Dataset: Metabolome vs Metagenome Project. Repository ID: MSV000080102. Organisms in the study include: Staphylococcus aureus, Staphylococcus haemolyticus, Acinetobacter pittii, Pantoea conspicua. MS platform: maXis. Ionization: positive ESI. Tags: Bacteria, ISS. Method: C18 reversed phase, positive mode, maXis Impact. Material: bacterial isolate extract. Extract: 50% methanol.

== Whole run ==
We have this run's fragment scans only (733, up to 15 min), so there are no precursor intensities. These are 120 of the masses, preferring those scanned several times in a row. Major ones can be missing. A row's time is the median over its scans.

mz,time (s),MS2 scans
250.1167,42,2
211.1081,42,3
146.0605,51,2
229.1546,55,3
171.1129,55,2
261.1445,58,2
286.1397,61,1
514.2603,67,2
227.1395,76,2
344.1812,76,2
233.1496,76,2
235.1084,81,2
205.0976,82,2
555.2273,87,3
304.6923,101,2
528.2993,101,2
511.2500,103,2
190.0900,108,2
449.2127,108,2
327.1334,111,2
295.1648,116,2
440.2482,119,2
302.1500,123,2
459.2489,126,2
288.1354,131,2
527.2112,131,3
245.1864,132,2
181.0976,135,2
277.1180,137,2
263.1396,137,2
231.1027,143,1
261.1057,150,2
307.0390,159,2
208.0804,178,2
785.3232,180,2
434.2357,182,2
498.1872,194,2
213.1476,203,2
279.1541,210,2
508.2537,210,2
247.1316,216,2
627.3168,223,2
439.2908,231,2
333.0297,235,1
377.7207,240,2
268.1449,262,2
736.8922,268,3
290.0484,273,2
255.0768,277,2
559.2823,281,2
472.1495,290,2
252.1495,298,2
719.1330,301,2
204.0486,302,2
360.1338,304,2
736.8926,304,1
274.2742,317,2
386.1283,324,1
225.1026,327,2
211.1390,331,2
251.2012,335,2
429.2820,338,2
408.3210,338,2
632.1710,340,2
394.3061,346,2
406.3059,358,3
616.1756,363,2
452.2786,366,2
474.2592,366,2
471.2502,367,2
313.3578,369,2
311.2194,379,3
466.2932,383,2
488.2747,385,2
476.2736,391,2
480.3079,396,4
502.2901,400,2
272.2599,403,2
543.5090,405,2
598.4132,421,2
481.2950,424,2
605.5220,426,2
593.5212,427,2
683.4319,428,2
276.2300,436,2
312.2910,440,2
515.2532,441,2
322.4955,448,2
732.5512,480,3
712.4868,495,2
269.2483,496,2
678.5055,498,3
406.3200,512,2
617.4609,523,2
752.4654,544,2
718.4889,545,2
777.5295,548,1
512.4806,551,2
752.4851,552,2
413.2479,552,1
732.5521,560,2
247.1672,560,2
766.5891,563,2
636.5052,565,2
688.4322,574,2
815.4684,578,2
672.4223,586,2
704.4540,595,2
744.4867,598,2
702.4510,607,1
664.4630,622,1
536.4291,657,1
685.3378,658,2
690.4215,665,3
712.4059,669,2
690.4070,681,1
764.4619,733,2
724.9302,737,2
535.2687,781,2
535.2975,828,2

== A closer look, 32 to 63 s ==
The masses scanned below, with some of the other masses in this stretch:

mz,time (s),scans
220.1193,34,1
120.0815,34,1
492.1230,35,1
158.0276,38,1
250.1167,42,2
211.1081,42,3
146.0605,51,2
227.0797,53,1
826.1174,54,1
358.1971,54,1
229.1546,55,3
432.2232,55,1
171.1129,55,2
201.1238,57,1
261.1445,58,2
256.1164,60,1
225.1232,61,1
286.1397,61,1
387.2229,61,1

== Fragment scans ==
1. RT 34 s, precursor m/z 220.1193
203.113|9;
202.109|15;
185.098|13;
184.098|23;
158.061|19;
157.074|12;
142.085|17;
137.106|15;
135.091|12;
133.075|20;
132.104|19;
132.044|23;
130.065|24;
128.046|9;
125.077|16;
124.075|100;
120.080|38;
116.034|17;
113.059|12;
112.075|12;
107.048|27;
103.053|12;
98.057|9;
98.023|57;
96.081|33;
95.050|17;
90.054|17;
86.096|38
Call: [M+H]+ of C9H17NO5; best candidate, uncertain: pantothenic acid, CC(C)(CO)C(O)C(=O)NCCC(=O)O.
Ranked candidates for C9H17NO5 [M+H]+:
pantothenic acid, CC(C)(CO)C(O)C(=O)NCCC(=O)O, p=0.61
something else, p=0.39
Annotated peaks:
m/z 86.096 C5H12N+
m/z 96.081 C6H10N+
m/z 98.023 C4H4NO2+
m/z 107.048 C7H7O+
m/z 112.075 C6H10NO+
m/z 113.059 C6H9O2+
m/z 116.034 C4H6NO3+
m/z 120.080 C8H10N+
m/z 124.075 C7H10NO+
m/z 130.065 C9H8N+
m/z 132.044 C8H6NO+

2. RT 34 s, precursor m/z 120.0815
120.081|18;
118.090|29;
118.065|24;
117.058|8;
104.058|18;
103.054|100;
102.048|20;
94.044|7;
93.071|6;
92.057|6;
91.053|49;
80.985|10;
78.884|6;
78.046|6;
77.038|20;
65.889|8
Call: The ion is C8H10N+.
Annotated peaks:
m/z 77.038 C6H5+ (C2H5N lost)
m/z 91.053 C7H7+ (CH3N lost)
m/z 103.054 C8H7+ (NH3 lost)
m/z 120.081 C8H10N+ precursor

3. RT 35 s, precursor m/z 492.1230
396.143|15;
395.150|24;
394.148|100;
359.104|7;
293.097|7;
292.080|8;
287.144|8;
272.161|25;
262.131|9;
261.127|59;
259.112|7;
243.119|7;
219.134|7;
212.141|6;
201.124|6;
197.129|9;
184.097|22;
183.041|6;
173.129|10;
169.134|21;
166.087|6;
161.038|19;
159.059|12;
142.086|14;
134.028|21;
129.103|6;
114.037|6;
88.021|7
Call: Mass differences fit H3PO4 to 394.148. Fragments with one fitting formula: 169.134 C9H17N2O+, 142.086 C7H12NO2+, 129.103 C6H13N2O+.

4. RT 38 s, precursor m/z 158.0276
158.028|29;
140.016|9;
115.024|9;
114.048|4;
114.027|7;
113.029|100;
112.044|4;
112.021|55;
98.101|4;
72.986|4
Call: Tentative composition C6H8NO2S+. The call may need more than this one scan.
Ranked candidates for C6H7NO2S [M+H]+:
Cc1ncsc1CC(=O)O, p=0.33
something else, p=0.67
Annotated peaks:
m/z 112.021 C5H6NS+ (CH2O2 lost)
m/z 140.016 C6H6NOS+ (H2O lost)
m/z 158.028 C6H8NO2S+ precursor

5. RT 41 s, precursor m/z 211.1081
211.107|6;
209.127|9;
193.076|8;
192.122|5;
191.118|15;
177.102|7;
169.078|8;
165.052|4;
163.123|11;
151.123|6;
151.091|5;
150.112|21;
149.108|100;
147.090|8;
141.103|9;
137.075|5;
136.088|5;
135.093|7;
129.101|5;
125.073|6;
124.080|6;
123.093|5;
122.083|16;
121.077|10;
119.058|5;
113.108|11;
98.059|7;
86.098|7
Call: Tentative composition C10H15N2O3+.
Annotated peaks:
m/z 98.059 C5H8NO+
m/z 113.108 C6H13N2+ (C4H2O3 lost)
m/z 122.083 C7H10N2+•
m/z 129.101 C6H13N2O+ (C4H2O2 lost)
m/z 135.093 C8H11N2+ (C2H4O3 lost)
m/z 141.103 C7H13N2O+ (C3H2O2 lost)
m/z 149.108 C9H13N2+ (CH2O3 lost)
m/z 211.107 C10H15N2O3+ precursor

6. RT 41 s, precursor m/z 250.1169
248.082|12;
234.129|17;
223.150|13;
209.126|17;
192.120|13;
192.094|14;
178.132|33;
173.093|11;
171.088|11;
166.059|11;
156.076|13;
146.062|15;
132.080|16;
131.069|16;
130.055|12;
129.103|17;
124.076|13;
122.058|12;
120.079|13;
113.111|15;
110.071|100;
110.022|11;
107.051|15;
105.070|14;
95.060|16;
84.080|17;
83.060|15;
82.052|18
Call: Tentative composition C10H17N3NaO3+. Another ion of the same compound would help confirm this.
Annotated peaks:
m/z 83.060 C4H7N2+
m/z 84.080 C5H10N+
m/z 95.060 C5H7N2+
m/z 105.070 C8H9+
m/z 110.071 C5H8N3+
m/z 120.079 C6H11NNa+
m/z 122.058 C5H9NNaO+
m/z 124.076 C7H10NO+
m/z 129.103 C6H13N2O+
m/z 132.080 C9H10N+
m/z 166.059 C5H9N3NaO2+ (C5H8O lost)
m/z 171.088 C9H12N2Na+ (CH5NO3 lost)
m/z 178.132 C8H17N3Na+ (C2O3 lost)

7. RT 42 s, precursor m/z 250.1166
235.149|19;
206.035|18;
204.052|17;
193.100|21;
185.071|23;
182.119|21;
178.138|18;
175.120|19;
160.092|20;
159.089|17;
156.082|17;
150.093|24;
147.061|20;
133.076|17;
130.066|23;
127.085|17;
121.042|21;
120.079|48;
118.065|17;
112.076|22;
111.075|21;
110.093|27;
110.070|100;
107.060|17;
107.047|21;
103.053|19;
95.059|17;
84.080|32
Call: The ion is C10H17N3NaO3+. Another ion of the same compound would help confirm this.

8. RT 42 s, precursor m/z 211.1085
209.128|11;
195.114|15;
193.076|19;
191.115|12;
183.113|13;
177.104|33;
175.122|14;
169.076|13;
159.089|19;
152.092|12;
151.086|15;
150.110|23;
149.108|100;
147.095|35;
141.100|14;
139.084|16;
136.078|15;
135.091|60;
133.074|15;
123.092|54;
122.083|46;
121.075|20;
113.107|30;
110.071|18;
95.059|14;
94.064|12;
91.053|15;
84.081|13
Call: C10H15N2O3+; most likely C10H14N2O3 as [M+H]+. No structure assigned.
Annotated peaks:
m/z 84.081 C5H10N+
m/z 91.053 C7H7+
m/z 95.059 C5H7N2+
m/z 113.107 C6H13N2+ (C4H2O3 lost)
m/z 121.075 C7H9N2+ (C3H6O3 lost)
m/z 122.083 C7H10N2+•
m/z 123.092 C7H11N2+ (C3H4O3 lost)
m/z 135.091 C8H11N2+ (C2H4O3 lost)
m/z 149.108 C9H13N2+ (CH2O3 lost)
m/z 151.086 C8H11N2O+ (C2H4O2 lost)
m/z 183.113 C9H15N2O2+ (CO lost)

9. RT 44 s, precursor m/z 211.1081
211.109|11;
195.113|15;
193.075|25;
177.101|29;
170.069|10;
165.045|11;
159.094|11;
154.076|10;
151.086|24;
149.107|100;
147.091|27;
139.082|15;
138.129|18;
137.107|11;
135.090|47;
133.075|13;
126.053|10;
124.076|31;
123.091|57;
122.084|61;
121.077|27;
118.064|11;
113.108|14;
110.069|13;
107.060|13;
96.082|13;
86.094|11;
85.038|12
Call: C10H15N2O3+; most likely C10H14N2O3 as [M+H]+. No structure assigned.
Annotated peaks:
m/z 107.060 C6H7N2+
m/z 118.064 C8H8N+ (C2H7NO3 lost)
m/z 122.084 C7H10N2+•
m/z 123.091 C7H11N2+ (C3H4O3 lost)
m/z 124.076 C7H10NO+ (C3H5NO2 lost)
m/z 133.075 C8H9N2+ (C2H6O3 lost)
m/z 137.107 C8H13N2+ (C2H2O3 lost)
m/z 147.091 C9H11N2+ (CH2O2 + H2O lost)
m/z 149.107 C9H13N2+ (CH2O3 lost)
m/z 151.086 C8H11N2O+ (C2H4O2 lost)
m/z 170.069 C7H10N2O3+•
m/z 211.109 C10H15N2O3+ precursor

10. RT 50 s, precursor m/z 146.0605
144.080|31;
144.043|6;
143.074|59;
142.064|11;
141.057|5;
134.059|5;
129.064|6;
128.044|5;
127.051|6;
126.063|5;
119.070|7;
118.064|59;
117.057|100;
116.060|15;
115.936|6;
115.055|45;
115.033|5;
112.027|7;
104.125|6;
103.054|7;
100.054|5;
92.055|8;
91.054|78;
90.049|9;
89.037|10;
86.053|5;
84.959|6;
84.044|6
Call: The ion is C9H8NO+. Likely class: Indoles and derivatives.
Annotated peaks:
m/z 91.054 C7H7+ (C2HNO lost)
m/z 103.054 C8H7+ (HNCO lost)
m/z 117.057 C8H7N+•
m/z 118.064 C8H8N+ (CO lost)

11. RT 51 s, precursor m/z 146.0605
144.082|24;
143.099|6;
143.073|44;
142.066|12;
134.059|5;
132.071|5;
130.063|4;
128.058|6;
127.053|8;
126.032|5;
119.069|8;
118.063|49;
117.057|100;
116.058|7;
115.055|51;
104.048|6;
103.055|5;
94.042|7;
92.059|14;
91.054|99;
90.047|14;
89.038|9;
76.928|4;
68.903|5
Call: The ion is C9H8NO+. Likely class: Indoles and derivatives.
Annotated peaks:
m/z 89.038 C7H5+ (C2H3NO lost)
m/z 90.047 C7H6+•
m/z 91.054 C7H7+ (C2HNO lost)
m/z 117.057 C8H7N+•

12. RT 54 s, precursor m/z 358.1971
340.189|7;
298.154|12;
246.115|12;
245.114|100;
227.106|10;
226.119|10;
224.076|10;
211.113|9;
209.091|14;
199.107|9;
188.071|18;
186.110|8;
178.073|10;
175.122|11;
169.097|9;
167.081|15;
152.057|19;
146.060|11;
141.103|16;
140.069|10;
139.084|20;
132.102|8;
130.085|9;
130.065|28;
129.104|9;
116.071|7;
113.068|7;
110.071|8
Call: C16H28N3O6+; most likely C16H27N3O6 as [M+H]+. No structure assigned. This scan alone may not settle the call.
Annotated peaks:
m/z 110.071 C5H8N3+
m/z 116.071 C5H10NO2+
m/z 130.065 C9H8N+
m/z 132.102 C6H14NO2+
m/z 140.069 C7H10NO2+
m/z 146.060 C9H8NO+
m/z 167.081 C8H11N2O2+
m/z 169.097 C8H13N2O2+
m/z 175.122 C11H15N2+
m/z 178.073 C9H10N2O2+•
m/z 188.071 C11H10NO2+
m/z 199.107 C9H15N2O3+
m/z 209.091 C10H13N2O3+
m/z 227.106 C15H15O2+
m/z 245.114 C10H17N2O5+

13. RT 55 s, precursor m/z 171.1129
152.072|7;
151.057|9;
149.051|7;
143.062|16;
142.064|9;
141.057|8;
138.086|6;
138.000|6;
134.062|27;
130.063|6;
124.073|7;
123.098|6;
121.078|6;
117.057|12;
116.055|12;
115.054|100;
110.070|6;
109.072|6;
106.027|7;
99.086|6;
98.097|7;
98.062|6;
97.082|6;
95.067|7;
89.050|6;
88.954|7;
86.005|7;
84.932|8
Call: Tentative composition C8H15N2O2+. Much of the strong signal is not assigned to this ion.

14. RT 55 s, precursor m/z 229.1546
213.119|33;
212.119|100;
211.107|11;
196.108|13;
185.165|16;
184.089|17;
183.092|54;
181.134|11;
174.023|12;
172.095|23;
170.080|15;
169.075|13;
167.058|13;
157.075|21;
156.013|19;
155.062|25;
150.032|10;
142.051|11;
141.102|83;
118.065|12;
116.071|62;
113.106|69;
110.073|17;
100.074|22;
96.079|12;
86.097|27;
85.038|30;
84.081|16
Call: Tentative composition C11H21N2O3+.

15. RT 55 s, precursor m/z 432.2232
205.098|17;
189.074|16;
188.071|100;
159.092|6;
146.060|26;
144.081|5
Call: [M+H]+ of C21H29N5O5; a weak lead is CC(C)CC(NC(=O)C(N)CC(N)=O)C(=O)NC(Cc1c[nH]c2ccccc12)C(=O)O or something close to it. Likely class: Polypeptides.
Ranked candidates for C21H29N5O5 [M+H]+:
CC(C)CC(NC(=O)C(N)CC(N)=O)C(=O)NC(Cc1c[nH]c2ccccc12)C(=O)O, p=0.23
CCC(C)C(NC(=O)C(N)CC(N)=O)C(=O)NC(Cc1c[nH]c2ccccc12)C(=O)O, p=0.07
something else, p=0.70
Annotated peaks:
m/z 144.081 C10H10N+
m/z 146.060 C9H8NO+
m/z 159.092 C10H11N2+
m/z 188.071 C11H10NO2+
m/z 205.098 C11H13N2O2+

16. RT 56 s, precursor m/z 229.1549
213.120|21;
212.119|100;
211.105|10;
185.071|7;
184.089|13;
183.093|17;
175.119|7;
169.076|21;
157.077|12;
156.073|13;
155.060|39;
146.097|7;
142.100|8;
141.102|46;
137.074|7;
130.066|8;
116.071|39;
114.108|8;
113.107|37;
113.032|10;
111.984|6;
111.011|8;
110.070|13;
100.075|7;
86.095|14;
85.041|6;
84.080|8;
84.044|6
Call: Tentative composition C11H21N2O3+. This scan alone may not settle the call. Much of the strong signal is not assigned to this ion.

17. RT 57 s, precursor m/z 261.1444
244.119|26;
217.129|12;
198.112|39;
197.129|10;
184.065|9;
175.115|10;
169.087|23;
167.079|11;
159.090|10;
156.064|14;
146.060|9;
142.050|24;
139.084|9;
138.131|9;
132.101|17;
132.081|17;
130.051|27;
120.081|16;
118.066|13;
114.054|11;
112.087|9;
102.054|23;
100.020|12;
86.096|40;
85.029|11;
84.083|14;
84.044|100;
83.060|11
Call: [M+H]+ of C11H20N2O5; a weak lead is CC(C)CC(NC(CCC(N)=O)C(=O)O)C(=O)O or something close to it. Likely class: Carboxylic acids and derivatives.
Annotated peaks:
m/z 83.060 C4H7N2+
m/z 84.044 C4H6NO+
m/z 85.029 C4H5O2+
m/z 86.096 C5H12N+
m/z 102.054 C4H8NO2+
m/z 114.054 C5H8NO2+
m/z 118.066 C8H8N+
m/z 120.081 C8H10N+
m/z 130.051 C5H8NO3+
m/z 132.081 C9H10N+
m/z 132.101 C6H14NO2+
m/z 142.050 C6H8NO3+
m/z 146.060 C9H8NO+
m/z 156.064 C7H10NO3+
m/z 169.087 C9H13O3+ (C2H8N2O2 lost)
m/z 197.129 C10H17N2O2+ (CH2O2 + H2O lost)
m/z 198.112 C10H16NO3+ (CH5NO2 lost)
m/z 244.119 C11H18NO5+ (NH3 lost)

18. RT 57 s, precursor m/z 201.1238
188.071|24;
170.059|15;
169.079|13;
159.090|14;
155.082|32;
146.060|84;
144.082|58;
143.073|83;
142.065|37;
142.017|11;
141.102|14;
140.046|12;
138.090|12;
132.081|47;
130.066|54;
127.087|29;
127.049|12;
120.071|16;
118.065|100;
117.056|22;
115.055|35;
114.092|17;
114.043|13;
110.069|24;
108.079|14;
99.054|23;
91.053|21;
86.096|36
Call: Mass differences fit C2H6O to 155.082, C2H4O2 to 141.102. Fragments with one fitting formula: 127.087 C6H11N2O+, 114.092 C6H12NO+, 99.054 C4H7N2O+, 86.096 C5H12N+. Possible markers: 86.096 (leucine or isoleucine immonium).

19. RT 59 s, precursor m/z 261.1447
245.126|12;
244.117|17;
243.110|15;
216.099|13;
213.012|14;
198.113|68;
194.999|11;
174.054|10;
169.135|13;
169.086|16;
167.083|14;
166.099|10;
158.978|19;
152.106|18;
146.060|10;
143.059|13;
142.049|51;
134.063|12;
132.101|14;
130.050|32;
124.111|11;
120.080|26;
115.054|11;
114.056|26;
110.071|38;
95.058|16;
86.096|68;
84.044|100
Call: [M+H]+ of C11H20N2O5; a weak lead is CC(C)CC(NC(CCC(N)=O)C(=O)O)C(=O)O or something close to it. Likely class: Carboxylic acids and derivatives.
Annotated peaks:
m/z 84.044 C4H6NO+
m/z 86.096 C5H12N+
m/z 115.054 C9H7+
m/z 120.080 C8H10N+
m/z 124.111 C8H14N+
m/z 130.050 C5H8NO3+
m/z 132.101 C6H14NO2+
m/z 142.049 C6H8NO3+
m/z 143.059 C9H7N2+
m/z 146.060 C9H8NO+
m/z 152.106 C9H14NO+
m/z 169.086 C9H13O3+ (C2H8N2O2 lost)
m/z 198.113 C10H16NO3+ (CH5NO2 lost)
m/z 243.110 C11H17NO5+•
m/z 244.117 C11H18NO5+ (NH3 lost)

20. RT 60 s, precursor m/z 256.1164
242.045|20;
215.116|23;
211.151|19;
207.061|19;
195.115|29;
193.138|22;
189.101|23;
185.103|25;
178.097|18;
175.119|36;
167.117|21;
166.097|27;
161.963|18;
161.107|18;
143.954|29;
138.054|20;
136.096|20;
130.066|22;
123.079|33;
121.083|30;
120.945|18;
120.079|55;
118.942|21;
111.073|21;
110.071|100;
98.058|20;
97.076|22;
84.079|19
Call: Fragments with one fitting formula: 166.097 C8H12N3O+, 161.107 C10H13N2+, 136.096 C5H14NO3+, 110.071 C5H8N3+, 97.076 C5H9N2+. Possible markers: 110.071 (histidine immonium).

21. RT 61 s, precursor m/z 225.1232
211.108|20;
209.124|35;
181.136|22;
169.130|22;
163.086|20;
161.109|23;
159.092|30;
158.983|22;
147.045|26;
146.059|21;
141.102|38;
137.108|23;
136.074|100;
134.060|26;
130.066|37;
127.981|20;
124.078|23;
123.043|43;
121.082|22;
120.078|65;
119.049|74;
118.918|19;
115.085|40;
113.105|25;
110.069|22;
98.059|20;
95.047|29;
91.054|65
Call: Tentative composition C11H17N2O3+.

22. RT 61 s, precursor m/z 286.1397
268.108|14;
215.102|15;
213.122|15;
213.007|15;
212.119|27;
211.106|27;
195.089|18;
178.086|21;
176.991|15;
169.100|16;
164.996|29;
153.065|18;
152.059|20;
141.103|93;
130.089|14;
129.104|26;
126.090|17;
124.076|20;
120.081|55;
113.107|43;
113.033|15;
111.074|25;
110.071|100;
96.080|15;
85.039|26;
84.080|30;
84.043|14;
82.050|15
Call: Tentative composition C12H20N3O5+.
Annotated peaks:
m/z 84.080 C5H10N+
m/z 85.039 C3H5N2O+
m/z 96.080 C6H10N+
m/z 110.071 C5H8N3+
m/z 113.107 C6H13N2+
m/z 120.081 C8H10N+
m/z 124.076 C7H10NO+
m/z 126.090 C7H12NO+
m/z 141.103 C7H13N2O+
m/z 152.059 C7H8N2O2+•
m/z 153.065 C7H9N2O2+
m/z 178.086 C10H12NO2+
m/z 195.089 C10H13NO3+•
m/z 213.122 C10H17N2O3+ (C2H3NO2 lost)
m/z 215.102 C9H15N2O4+ (C3H5NO lost)

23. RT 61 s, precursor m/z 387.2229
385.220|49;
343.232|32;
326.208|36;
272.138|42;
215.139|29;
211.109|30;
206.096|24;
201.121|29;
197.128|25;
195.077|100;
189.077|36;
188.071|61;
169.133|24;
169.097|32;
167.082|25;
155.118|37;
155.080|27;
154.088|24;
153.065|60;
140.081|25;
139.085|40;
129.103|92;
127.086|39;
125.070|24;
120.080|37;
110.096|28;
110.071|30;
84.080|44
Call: Mass differences fit CO2 to 343.232. Fragments with one fitting formula: 140.081 C6H10N3O+, 129.103 C6H13N2O+, 120.080 C8H10N+, 110.096 C7H12N+, 84.080 C5H10N+. Possible markers: 120.080 (phenylalanine immonium), 84.080 (lysine or pipecolate immonium).

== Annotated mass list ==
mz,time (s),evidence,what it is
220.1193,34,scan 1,"tentatively pantothenic acid, C9H17NO5 [M+H]+"
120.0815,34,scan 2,C8H10N+
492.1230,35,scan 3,unknown
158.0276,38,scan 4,tentatively C6H8NO2S+
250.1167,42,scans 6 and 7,tentatively C10H17N3NaO3+
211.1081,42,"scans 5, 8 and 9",probably C10H14N2O3 [M+H]+
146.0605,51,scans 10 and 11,C9H8NO+
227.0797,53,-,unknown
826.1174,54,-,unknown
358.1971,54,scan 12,probably C16H27N3O6 [M+H]+
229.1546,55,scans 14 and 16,tentatively C11H21N2O3+
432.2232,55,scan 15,"tentatively CC(C)CC(NC(=O)C(N)CC(N)=O)C(=O)NC(Cc1c[nH]c2ccccc12)C(=O)O or an isomer, C21H29N5O5 [M+H]+"
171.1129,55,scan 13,tentatively C8H15N2O2+ (the spectrum may be mixed)
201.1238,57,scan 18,unknown
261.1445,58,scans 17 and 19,"tentatively CC(C)CC(NC(CCC(N)=O)C(=O)O)C(=O)O or an isomer, C11H20N2O5 [M+H]+"
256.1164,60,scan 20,unknown
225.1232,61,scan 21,tentatively C11H17N2O3+
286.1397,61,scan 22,tentatively C12H20N3O5+
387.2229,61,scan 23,unknown